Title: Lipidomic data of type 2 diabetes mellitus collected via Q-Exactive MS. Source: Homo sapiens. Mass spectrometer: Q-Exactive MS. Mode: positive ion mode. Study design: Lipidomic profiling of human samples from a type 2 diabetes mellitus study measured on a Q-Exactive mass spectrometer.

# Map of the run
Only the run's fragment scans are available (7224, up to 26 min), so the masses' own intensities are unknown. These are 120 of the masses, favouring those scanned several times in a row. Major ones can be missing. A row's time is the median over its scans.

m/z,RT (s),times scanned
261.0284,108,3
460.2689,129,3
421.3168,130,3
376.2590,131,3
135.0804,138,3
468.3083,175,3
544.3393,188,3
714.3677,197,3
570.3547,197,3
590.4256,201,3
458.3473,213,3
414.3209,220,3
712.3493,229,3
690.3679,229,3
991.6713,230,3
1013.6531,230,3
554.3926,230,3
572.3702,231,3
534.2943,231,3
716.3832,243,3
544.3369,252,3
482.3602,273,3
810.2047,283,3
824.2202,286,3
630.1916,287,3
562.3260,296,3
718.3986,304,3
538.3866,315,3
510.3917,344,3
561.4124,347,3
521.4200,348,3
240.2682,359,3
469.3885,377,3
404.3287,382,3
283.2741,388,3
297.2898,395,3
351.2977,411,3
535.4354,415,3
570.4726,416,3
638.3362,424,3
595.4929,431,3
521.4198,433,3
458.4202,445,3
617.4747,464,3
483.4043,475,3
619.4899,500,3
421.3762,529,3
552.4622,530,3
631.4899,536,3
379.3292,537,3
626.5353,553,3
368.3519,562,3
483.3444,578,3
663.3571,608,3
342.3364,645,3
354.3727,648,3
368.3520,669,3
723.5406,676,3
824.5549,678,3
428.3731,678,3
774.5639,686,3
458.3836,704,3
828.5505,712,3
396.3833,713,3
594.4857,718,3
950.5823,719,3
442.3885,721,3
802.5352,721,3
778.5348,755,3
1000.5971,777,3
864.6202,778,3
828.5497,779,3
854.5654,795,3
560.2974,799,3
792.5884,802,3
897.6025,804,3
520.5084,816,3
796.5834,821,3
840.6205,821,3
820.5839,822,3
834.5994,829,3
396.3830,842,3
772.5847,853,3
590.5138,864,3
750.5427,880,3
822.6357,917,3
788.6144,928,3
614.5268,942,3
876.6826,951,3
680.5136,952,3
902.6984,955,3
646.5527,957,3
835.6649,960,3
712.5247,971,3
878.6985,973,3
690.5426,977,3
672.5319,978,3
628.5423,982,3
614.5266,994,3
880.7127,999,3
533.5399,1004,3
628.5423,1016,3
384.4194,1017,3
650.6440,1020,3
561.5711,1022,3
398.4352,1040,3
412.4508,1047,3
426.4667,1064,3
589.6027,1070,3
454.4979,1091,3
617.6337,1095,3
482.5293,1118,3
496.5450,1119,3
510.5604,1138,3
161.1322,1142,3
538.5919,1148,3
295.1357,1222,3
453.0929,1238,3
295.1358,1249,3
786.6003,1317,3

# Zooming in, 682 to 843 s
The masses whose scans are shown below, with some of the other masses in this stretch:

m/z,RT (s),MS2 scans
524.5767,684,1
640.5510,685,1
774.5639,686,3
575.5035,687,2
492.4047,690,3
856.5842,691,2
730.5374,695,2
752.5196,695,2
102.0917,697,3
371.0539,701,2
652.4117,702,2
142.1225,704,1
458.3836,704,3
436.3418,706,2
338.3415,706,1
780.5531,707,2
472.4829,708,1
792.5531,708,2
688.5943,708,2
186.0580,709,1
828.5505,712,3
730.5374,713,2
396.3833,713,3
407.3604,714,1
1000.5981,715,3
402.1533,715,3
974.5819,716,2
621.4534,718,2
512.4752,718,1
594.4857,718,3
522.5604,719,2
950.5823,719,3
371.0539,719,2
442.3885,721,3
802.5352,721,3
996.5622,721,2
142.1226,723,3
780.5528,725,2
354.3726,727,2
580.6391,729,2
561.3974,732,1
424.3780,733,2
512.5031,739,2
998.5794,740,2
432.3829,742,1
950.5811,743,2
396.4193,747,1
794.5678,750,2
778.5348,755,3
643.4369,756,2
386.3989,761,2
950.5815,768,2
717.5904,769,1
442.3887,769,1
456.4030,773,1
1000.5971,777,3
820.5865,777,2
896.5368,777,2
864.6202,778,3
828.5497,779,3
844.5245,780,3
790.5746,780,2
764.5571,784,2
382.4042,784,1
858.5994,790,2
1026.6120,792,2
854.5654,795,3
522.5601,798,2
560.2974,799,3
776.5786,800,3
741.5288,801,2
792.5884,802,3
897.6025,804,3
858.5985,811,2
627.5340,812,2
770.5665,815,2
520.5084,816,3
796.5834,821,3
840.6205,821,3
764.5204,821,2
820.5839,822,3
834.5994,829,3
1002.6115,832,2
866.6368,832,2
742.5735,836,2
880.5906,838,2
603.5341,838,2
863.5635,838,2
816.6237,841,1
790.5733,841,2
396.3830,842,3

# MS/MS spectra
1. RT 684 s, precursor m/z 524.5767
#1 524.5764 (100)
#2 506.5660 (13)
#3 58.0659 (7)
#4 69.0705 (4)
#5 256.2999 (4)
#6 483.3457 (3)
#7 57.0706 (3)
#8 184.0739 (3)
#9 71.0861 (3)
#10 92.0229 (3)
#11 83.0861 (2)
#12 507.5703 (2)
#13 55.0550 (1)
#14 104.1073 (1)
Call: Likely formula C35H73NO ([M+H]+, ion C35H74NO+). Confidence 0.91.
Fragment ions: m/z 55.0550 C4H7+; m/z 57.0706 C4H9+; m/z 58.0659 C3H8N+; m/z 69.0705 C5H9+; m/z 71.0861 C5H11+; m/z 83.0861 C6H11+; m/z 104.1073 C5H14NO+; m/z 256.2999 C17H38N+; m/z 506.5660 C35H72N+; m/z 524.5764 C35H74NO+ (precursor)
Ranked candidates for C35H73NO [M+H]+: 0.08 18-(heptadecylamino)octadecan-7-ol, CCCCCCCCCCCCCCCCCNCCCCCCCCCCCC(O)CCCCCC; 0.07 CCCCCCCCCCCCCCCCCNCC(O)CCCCCCCCCCCCCCCC (in silico); 0.85 not listed

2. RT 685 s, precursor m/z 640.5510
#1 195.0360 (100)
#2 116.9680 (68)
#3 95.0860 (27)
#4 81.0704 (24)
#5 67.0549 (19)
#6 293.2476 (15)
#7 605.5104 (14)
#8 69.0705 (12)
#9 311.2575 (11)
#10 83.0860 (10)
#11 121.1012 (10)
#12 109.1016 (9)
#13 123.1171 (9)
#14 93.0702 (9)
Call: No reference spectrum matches. No confident formula. By mass alone: 123.1171 C9H15+, 121.1012 C9H13+, 109.1016 C8H13+, 95.0860 C7H11+, 93.0702 C7H9+, 83.0860 C6H11+, 81.0704 C6H9+, 69.0705 C5H9+.

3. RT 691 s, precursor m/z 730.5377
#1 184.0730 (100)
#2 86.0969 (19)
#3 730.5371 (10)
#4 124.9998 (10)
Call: Fragments are those of a phosphatidylcholine. Mass fits PC 32:2, C40H76NO8P, as [M+H]+. Sum composition; the individual chains are not resolved.
Fragment ions: m/z 86.0969 C5H12N+; m/z 124.9998 C2H6O4P+; m/z 184.0730 C5H15NO4P+; m/z 730.5371 C40H77NO8P+ (precursor)

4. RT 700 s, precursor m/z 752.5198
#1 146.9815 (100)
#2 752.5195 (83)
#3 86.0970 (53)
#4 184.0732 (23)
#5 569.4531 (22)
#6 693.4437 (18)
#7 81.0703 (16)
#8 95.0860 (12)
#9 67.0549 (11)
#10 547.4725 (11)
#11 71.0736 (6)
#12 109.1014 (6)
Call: Appears at about the same time as scan 3, and the two masses fit one molecule, C40H76NO8P, as [M+H]+ there and [M+Na]+ here. The ion is then C40H76NNaO8P+.
Fragment ions: m/z 67.0549 C5H7+; m/z 81.0703 C6H9+; m/z 86.0970 C5H12N+; m/z 95.0860 C7H11+; m/z 109.1014 C8H13+; m/z 146.9815 C2H5NaO4P+; m/z 752.5195 C40H76NNaO8P+ (precursor)

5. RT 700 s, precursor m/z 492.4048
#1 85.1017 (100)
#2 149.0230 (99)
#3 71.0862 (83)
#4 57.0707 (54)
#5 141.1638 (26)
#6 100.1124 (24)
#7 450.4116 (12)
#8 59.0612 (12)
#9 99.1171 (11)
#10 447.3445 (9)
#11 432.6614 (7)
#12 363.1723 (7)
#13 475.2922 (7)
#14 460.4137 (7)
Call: Tentative composition C30H54NO4+. Confidence 0.82.
Fragment ions: m/z 57.0707 C4H9+; m/z 71.0862 C5H11+; m/z 85.1017 C6H13+; m/z 99.1171 C7H15+; m/z 141.1638 C10H21+; m/z 149.0230 C8H5O3+

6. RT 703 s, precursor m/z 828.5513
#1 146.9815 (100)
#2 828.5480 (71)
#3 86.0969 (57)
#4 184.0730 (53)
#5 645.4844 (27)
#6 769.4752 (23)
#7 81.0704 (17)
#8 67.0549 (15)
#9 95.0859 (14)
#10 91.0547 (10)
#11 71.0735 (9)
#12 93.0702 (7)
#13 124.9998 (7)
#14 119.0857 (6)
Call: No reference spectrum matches. No confident formula. By mass alone: 119.0857 C9H11+, 95.0859 C7H11+, 93.0702 C7H9+, 91.0547 C7H7+, 86.0969 C5H12N+, 81.0704 C6H9+, 67.0549 C5H7+.

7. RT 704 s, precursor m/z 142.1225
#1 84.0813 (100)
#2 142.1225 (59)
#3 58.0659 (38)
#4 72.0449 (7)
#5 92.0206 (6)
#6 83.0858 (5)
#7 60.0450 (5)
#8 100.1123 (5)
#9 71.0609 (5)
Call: Likely formula C8H15NO ([M+H]+, ion C8H16NO+). Confidence 0.72.
Fragment ions: m/z 58.0659 C3H8N+; m/z 60.0450 C2H6NO+; m/z 72.0449 C3H6NO+; m/z 83.0858 C6H11+; m/z 84.0813 C5H10N+; m/z 100.1123 C6H14N+; m/z 142.1225 C8H16NO+ (precursor)

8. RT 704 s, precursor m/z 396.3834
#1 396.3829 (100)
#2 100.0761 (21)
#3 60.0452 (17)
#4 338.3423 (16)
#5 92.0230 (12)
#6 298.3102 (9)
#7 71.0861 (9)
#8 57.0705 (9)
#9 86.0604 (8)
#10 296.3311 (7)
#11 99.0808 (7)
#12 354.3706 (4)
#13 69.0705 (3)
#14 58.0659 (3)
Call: Tentative composition C25H50NO2+. Confidence 0.88.
Fragment ions: m/z 57.0705 C4H9+; m/z 58.0659 C3H8N+; m/z 60.0452 C2H6NO+; m/z 69.0705 C5H9+; m/z 71.0861 C5H11+; m/z 86.0604 C4H8NO+; m/z 99.0808 C6H11O+; m/z 100.0761 C5H10NO+; m/z 296.3311 C20H42N+; m/z 298.3102 C19H40NO+; m/z 338.3423 C22H44NO+; m/z 396.3829 C25H50NO2+ (precursor)

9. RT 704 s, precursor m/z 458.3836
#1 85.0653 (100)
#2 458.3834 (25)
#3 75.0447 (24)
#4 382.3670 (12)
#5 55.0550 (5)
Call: Tentative composition C26H52NO5+. Confidence 0.80.
Fragment ions: m/z 55.0550 C4H7+; m/z 75.0447 C3H7O2+; m/z 85.0653 C5H9O+; m/z 458.3834 C26H52NO5+ (precursor)

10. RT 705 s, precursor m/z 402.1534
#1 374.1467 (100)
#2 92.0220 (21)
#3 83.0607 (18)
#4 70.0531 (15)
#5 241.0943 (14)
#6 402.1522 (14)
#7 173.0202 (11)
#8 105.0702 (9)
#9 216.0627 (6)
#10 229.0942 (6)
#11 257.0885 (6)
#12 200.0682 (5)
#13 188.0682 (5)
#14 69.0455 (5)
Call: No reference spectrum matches. No confident formula. By mass alone: 105.0702 C8H9+, 83.0607 C4H7N2+.

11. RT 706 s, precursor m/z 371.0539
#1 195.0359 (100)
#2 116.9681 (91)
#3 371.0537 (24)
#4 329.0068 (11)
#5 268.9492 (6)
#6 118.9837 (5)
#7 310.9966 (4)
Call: Likely metal adduct ion. Confidence 0.78.

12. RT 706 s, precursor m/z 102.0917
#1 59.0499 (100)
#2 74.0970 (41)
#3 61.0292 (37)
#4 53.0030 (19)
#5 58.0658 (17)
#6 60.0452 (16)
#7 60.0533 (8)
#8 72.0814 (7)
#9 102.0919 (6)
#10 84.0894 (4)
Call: Tentative composition C5H12NO+. Confidence 0.90.
Fragment ions: m/z 58.0658 C3H8N+; m/z 59.0499 C3H7O+; m/z 60.0452 C2H6NO+; m/z 72.0814 C4H10N+; m/z 74.0970 C4H12N+; m/z 102.0919 C5H12NO+ (precursor)

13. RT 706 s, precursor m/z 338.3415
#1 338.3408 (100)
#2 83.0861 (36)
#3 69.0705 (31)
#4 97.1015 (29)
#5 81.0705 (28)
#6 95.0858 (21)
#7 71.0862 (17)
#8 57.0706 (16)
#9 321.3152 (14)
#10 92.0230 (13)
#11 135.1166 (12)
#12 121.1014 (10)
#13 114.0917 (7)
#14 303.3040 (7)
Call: Tentatively the lipid FA 22:1 amide (C22H43NO, [M+H]+). Confidence 0.57.
Fragment ions: m/z 57.0706 C4H9+; m/z 69.0705 C5H9+; m/z 71.0862 C5H11+; m/z 81.0705 C6H9+; m/z 83.0861 C6H11+; m/z 95.0858 C7H11+; m/z 97.1015 C7H13+; m/z 114.0917 C6H12NO+; m/z 121.1014 C9H13+; m/z 135.1166 C10H15+; m/z 321.3152 C22H41O+; m/z 338.3408 C22H44NO+ (precursor)

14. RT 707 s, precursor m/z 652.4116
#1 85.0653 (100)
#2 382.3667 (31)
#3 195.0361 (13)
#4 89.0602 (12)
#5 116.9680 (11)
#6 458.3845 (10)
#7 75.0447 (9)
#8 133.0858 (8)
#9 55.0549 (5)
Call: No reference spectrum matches. No confident formula. By mass alone: 133.0858 C6H13O3+, 89.0602 C4H9O2+, 85.0653 C5H9O+, 75.0447 C3H7O2+.

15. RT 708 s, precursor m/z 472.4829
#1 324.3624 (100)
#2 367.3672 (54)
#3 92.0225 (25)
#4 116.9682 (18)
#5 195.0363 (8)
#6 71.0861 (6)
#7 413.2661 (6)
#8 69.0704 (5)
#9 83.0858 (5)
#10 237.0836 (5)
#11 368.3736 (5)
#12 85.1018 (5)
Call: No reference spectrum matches. No confident formula. By mass alone: 83.0858 C6H11+, 71.0861 C5H11+, 69.0704 C5H9+.

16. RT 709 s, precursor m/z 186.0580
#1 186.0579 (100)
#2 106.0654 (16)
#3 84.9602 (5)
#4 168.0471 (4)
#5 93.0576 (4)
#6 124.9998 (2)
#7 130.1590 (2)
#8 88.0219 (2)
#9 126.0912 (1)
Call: Tentative composition C8H12NO2S+. Confidence 0.62.
Fragment ions: m/z 88.0219 C3H6NS+; m/z 93.0576 C6H7N+•; m/z 106.0654 C7H8N+; m/z 126.0912 C7H12NO+; m/z 186.0579 C8H12NO2S+ (precursor)

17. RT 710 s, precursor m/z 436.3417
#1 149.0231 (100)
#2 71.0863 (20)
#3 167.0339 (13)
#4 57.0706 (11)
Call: Likely formula C26H42O4 ([M+NH4]+, ion C26H46NO4+). Confidence 0.92. Class: Benzene and substituted derivatives.
Fragment ions: m/z 57.0706 C4H9+; m/z 71.0863 C5H11+; m/z 149.0231 C8H5O3+; m/z 167.0339 C8H7O4+
Ranked candidates for C26H42O4 [M+NH4]+: 0.11 Dinonyl phthalate, CCCCCCCCCOC(=O)c1ccccc1C(=O)OCCCCCCCCC; 0.05 Octyl decyl phthalate, CCCCCCCCCCOC(=O)c1ccccc1C(=O)OCCCCCCCC; 0.04 1-O-heptyl 2-O-undecyl benzene-1,2-dicarboxylate, CCCCCCCCCCCOC(=O)c1ccccc1C(=O)OCCCCCCC; 0.03 bis(2-ethylheptyl) benzene-1,2-dicarboxylate, CCCCCC(CC)COC(=O)c1ccccc1C(=O)OCC(CC)CCCCC; 0.77 not listed

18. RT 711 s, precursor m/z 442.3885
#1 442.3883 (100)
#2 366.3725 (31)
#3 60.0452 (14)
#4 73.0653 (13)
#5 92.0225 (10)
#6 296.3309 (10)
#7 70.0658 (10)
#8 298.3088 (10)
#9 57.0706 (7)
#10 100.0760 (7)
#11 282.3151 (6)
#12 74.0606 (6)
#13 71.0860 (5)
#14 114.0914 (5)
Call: Tentative composition C26H52NO4+. Confidence 0.78.
Fragment ions: m/z 57.0706 C4H9+; m/z 60.0452 C2H6NO+; m/z 70.0658 C4H8N+; m/z 71.0860 C5H11+; m/z 73.0653 C4H9O+; m/z 74.0606 C3H8NO+; m/z 100.0760 C5H10NO+; m/z 114.0914 C6H12NO+; m/z 296.3309 C20H42N+; m/z 442.3883 C26H52NO4+ (precursor)

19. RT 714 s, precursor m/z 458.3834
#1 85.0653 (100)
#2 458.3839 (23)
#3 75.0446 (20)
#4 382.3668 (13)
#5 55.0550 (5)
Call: Tentative composition C26H52NO5+. Confidence 0.80.
Fragment ions: m/z 55.0550 C4H7+; m/z 75.0446 C3H7O2+; m/z 85.0653 C5H9O+; m/z 458.3839 C26H52NO5+ (precursor)

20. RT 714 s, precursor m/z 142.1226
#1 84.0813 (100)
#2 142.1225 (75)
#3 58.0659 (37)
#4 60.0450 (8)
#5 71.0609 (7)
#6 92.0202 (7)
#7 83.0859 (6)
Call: Likely formula C8H15NO ([M+H]+, ion C8H16NO+). Confidence 0.72.
Fragment ions: m/z 58.0659 C3H8N+; m/z 60.0450 C2H6NO+; m/z 83.0859 C6H11+; m/z 84.0813 C5H10N+; m/z 142.1225 C8H16NO+ (precursor)

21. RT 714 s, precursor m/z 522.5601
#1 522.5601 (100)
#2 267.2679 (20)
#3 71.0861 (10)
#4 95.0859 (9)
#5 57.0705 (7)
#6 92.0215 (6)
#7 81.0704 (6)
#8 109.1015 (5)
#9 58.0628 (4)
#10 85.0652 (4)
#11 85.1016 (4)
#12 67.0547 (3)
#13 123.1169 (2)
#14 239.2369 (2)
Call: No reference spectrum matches. No confident formula. By mass alone: 123.1169 C9H15+, 109.1015 C8H13+, 95.0859 C7H11+, 85.1016 C6H13+, 85.0652 C5H9O+, 81.0704 C6H9+, 71.0861 C5H11+, 67.0547 C5H7+, 57.0705 C4H9+.

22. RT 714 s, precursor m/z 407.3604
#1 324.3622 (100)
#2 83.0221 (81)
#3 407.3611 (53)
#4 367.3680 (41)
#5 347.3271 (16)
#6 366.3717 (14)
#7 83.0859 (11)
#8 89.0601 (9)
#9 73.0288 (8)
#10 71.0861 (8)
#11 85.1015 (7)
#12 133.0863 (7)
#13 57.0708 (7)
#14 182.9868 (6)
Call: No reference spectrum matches. No confident formula. By mass alone: 133.0863 C6H13O3+, 89.0601 C4H9O2+, 85.1015 C6H13+, 83.0859 C6H11+, 73.0288 C3H5O2+, 71.0861 C5H11+.

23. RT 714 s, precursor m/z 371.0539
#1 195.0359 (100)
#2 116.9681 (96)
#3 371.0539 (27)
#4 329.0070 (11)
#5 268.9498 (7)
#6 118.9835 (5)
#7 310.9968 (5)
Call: Likely metal adduct ion. Confidence 0.78.

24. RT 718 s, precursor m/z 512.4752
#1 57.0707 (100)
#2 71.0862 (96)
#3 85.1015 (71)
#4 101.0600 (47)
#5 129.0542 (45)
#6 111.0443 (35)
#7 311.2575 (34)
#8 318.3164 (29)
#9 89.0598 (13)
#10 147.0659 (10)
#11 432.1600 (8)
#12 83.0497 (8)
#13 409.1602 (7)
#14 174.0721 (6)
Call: The ion is C32H63O4+. What was isolated is the M+1 isotope of that ion. Confidence 0.95.

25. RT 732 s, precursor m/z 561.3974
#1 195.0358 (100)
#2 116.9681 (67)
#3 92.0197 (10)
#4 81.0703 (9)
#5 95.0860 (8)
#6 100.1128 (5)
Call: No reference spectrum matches. No confident formula. By mass alone: 100.1128 C6H14N+, 95.0860 C7H11+, 81.0703 C6H9+.

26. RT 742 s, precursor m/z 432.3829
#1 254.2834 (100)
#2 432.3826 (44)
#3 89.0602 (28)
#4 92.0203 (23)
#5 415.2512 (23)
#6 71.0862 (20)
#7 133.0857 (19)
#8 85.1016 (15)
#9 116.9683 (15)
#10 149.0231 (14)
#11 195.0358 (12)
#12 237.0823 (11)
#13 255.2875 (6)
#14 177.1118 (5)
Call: Tentative composition C28H50NO2+. This spectrum alone may not be enough to confirm it.

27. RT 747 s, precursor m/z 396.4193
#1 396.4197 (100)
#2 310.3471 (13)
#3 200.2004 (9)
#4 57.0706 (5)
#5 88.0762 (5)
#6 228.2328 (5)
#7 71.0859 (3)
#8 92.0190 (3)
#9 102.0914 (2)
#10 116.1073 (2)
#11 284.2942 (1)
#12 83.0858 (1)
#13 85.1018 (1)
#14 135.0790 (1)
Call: Likely formula C26H53NO ([M+H]+, ion C26H54NO+). Confidence 0.93. Class: Fatty Acyls.
Fragment ions: m/z 57.0706 C4H9+; m/z 71.0859 C5H11+; m/z 83.0858 C6H11+; m/z 85.1018 C6H13+; m/z 88.0762 C4H10NO+; m/z 102.0914 C5H12NO+; m/z 116.1073 C6H14NO+; m/z 200.2004 C12H26NO+; m/z 228.2328 C14H30NO+; m/z 310.3471 C21H44N+; m/z 396.4197 C26H54NO+ (precursor)
Ranked candidates for C26H53NO [M+H]+: 0.19 N-tetradecyldodecanamide, CCCCCCCCCCCCCCNC(=O)CCCCCCCCCCC; 0.13 N-octyloctadecanamide, CCCCCCCCCCCCCCCCCC(=O)NCCCCCCCC; 0.12 N-dodecyltetradecanamide, CCCCCCCCCCCCCC(=O)NCCCCCCCCCCCC; 0.56 not listed

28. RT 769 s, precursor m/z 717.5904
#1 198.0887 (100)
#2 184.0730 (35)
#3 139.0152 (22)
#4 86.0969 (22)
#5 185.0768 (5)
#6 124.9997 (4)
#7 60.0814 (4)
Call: Likely formula C40H82N2O6P ([M]+, ion C40H82N2O6P+). Confidence 0.72.
Fragment ions: m/z 60.0814 C3H10N+; m/z 86.0969 C5H12N+; m/z 124.9997 C2H6O4P+; m/z 139.0152 C3H8O4P+; m/z 184.0730 C5H15NO4P+; m/z 198.0887 C6H17NO4P+

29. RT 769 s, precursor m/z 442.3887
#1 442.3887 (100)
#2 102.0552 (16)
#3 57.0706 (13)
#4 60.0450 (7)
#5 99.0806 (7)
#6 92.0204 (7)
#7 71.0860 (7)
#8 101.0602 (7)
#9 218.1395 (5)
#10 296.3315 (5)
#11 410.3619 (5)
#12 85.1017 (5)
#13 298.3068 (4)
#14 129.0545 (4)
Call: Tentative composition C26H52NO4+. Confidence 0.70.
Fragment ions: m/z 57.0706 C4H9+; m/z 60.0450 C2H6NO+; m/z 71.0860 C5H11+; m/z 85.1017 C6H13+; m/z 99.0806 C6H11O+; m/z 101.0602 C5H9O2+; m/z 102.0552 C4H8NO2+; m/z 129.0545 C6H9O3+; m/z 218.1395 C10H20NO4+; m/z 296.3315 C20H42N+; m/z 442.3887 C26H52NO4+ (precursor)

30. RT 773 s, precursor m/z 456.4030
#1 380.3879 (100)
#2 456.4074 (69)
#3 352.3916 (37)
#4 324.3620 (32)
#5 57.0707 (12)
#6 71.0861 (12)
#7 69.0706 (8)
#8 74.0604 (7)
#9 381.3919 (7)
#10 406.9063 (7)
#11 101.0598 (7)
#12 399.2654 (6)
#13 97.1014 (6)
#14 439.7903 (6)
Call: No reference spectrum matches. No confident formula. Losses from the precursor: C5H8O4 to 324.3620. By mass alone: 101.0598 C5H9O2+, 97.1014 C7H13+, 74.0604 C3H8NO+, 71.0861 C5H11+.

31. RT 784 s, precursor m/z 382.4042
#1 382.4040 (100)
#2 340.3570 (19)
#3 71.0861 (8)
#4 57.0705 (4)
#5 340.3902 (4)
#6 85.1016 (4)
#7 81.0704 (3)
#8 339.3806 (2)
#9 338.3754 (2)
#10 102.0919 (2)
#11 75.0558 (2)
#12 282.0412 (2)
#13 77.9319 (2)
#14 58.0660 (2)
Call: The ion is C25H52NO+.

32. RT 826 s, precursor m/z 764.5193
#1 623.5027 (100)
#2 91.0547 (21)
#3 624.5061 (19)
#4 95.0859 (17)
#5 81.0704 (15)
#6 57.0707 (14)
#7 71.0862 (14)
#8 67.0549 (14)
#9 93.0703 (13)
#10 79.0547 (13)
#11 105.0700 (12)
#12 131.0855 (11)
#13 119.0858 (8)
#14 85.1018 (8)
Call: The ion is C43H75NO8P+. Confidence 1.00.
Fragment ions: m/z 57.0707 C4H9+; m/z 67.0549 C5H7+; m/z 71.0862 C5H11+; m/z 79.0547 C6H7+; m/z 81.0704 C6H9+; m/z 85.1018 C6H13+; m/z 91.0547 C7H7+; m/z 93.0703 C7H9+; m/z 95.0859 C7H11+; m/z 105.0700 C8H9+; m/z 119.0858 C9H11+; m/z 131.0855 C10H11+

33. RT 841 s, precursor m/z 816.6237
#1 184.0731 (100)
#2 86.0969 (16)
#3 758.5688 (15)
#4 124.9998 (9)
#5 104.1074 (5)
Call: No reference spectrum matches. No confident formula. By mass alone: 104.1074 C5H14NO+, 86.0969 C5H12N+.

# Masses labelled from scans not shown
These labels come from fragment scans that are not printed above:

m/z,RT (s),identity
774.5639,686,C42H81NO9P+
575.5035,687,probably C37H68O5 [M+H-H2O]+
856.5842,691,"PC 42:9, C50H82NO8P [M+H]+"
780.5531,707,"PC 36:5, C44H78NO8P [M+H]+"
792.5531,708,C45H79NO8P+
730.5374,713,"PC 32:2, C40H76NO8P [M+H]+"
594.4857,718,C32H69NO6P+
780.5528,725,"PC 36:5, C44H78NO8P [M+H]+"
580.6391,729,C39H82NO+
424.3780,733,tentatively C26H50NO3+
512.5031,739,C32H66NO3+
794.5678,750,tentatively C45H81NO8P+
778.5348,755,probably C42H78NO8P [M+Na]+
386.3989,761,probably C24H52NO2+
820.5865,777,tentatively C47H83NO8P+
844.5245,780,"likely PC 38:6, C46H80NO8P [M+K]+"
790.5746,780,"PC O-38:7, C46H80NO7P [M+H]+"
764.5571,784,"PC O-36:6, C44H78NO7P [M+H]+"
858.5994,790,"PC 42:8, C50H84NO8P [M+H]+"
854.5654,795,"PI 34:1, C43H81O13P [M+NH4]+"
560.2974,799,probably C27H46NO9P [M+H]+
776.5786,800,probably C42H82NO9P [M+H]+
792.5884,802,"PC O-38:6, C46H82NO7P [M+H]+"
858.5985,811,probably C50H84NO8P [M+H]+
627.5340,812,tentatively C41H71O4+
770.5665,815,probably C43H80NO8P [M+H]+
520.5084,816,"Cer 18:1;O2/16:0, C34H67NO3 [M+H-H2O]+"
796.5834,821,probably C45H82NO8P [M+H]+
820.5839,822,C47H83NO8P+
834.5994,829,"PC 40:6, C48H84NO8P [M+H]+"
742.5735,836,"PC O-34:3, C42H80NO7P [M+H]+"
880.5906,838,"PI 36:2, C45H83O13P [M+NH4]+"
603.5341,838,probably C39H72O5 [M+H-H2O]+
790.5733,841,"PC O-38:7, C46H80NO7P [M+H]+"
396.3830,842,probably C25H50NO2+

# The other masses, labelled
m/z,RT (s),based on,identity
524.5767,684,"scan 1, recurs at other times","probably C35H73NO [M+H]+ (perhaps background, or a peak's tail)"
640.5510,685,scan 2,unknown
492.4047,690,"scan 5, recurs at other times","tentatively C30H54NO4+ (perhaps background, or a peak's tail)"
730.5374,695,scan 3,"PC 32:2, C40H76NO8P [M+H]+"
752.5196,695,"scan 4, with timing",probably [M+Na]+ of the molecule that gives 730.5374 (PC 32:2)
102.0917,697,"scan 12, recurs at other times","tentatively C5H12NO+ (perhaps background, or a peak's tail)"
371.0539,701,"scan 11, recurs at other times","probably a metal adduct ion (perhaps background, or a peak's tail)"
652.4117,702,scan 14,unknown
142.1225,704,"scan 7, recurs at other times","probably C8H15NO [M+H]+ (perhaps background, or a peak's tail)"
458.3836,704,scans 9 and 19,tentatively C26H52NO5+
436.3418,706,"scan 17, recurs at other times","probably C26H42O4 [M+NH4]+ (perhaps background, or a peak's tail)"
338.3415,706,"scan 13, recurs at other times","tentatively FA 22:1 amide, C22H43NO [M+H]+, usually a lab contaminant (perhaps background, or a peak's tail)"
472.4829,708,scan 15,unknown
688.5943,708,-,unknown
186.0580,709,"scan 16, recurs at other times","tentatively C8H12NO2S+ (perhaps background, or a peak's tail)"
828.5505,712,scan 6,unknown
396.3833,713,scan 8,tentatively C25H50NO2+
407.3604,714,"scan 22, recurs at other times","unknown (perhaps background, or a peak's tail)"
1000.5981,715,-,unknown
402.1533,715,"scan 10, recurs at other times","unknown (perhaps background, or a peak's tail)"
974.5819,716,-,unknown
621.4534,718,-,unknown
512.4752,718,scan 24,perhaps an isotope peak of C32H63O4+
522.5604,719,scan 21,unknown
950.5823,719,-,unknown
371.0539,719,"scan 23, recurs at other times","probably a metal adduct ion (perhaps background, or a peak's tail)"
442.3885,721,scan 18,tentatively C26H52NO4+
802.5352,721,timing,probably [M+Na]+ of the molecule that gives 780.5528 (PC 36:5)
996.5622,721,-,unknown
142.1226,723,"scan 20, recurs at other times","probably C8H15NO [M+H]+ (perhaps background, or a peak's tail)"
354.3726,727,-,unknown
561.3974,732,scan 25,unknown
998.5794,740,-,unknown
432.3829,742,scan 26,tentatively C28H50NO2+
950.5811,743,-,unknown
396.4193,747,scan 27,probably C26H53NO [M+H]+
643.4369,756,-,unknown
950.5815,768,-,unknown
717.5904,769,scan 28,probably C40H82N2O6P [M]+
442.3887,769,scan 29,tentatively C26H52NO4+
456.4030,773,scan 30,unknown
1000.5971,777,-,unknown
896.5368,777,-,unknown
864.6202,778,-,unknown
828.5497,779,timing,probably [M+Na]+ of the molecule that gives 844.5245 (likely PC 38:6)
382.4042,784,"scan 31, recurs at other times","probably C25H52NO+ (perhaps background, or a peak's tail)"
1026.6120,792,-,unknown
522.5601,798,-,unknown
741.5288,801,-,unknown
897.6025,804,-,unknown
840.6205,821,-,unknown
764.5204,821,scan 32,C43H75NO8P+
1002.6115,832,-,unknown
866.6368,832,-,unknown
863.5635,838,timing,probably [M+H]+ of the molecule that gives 880.5906 (PI 36:2)
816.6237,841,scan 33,unknown

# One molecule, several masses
- At 695 s, 2 masses probably come from one molecule, PC 32:2 (C40H76NO8P): 730.5374 [M+H]+ and 752.5196 [M+Na]+.
- At 725 s, 2 masses probably come from one molecule, PC 36:5 (C44H78NO8P): 780.5528 [M+H]+ and 802.5352 [M+Na]+.
- At 780 s, 2 masses probably come from one molecule, likely PC 38:6 (C46H80NO8P): 844.5245 [M+K]+ and 828.5497 [M+Na]+.
- At 838 s, 2 masses probably come from one molecule, PI 36:2 (C45H83O13P): 880.5906 [M+NH4]+ and 863.5635 [M+H]+.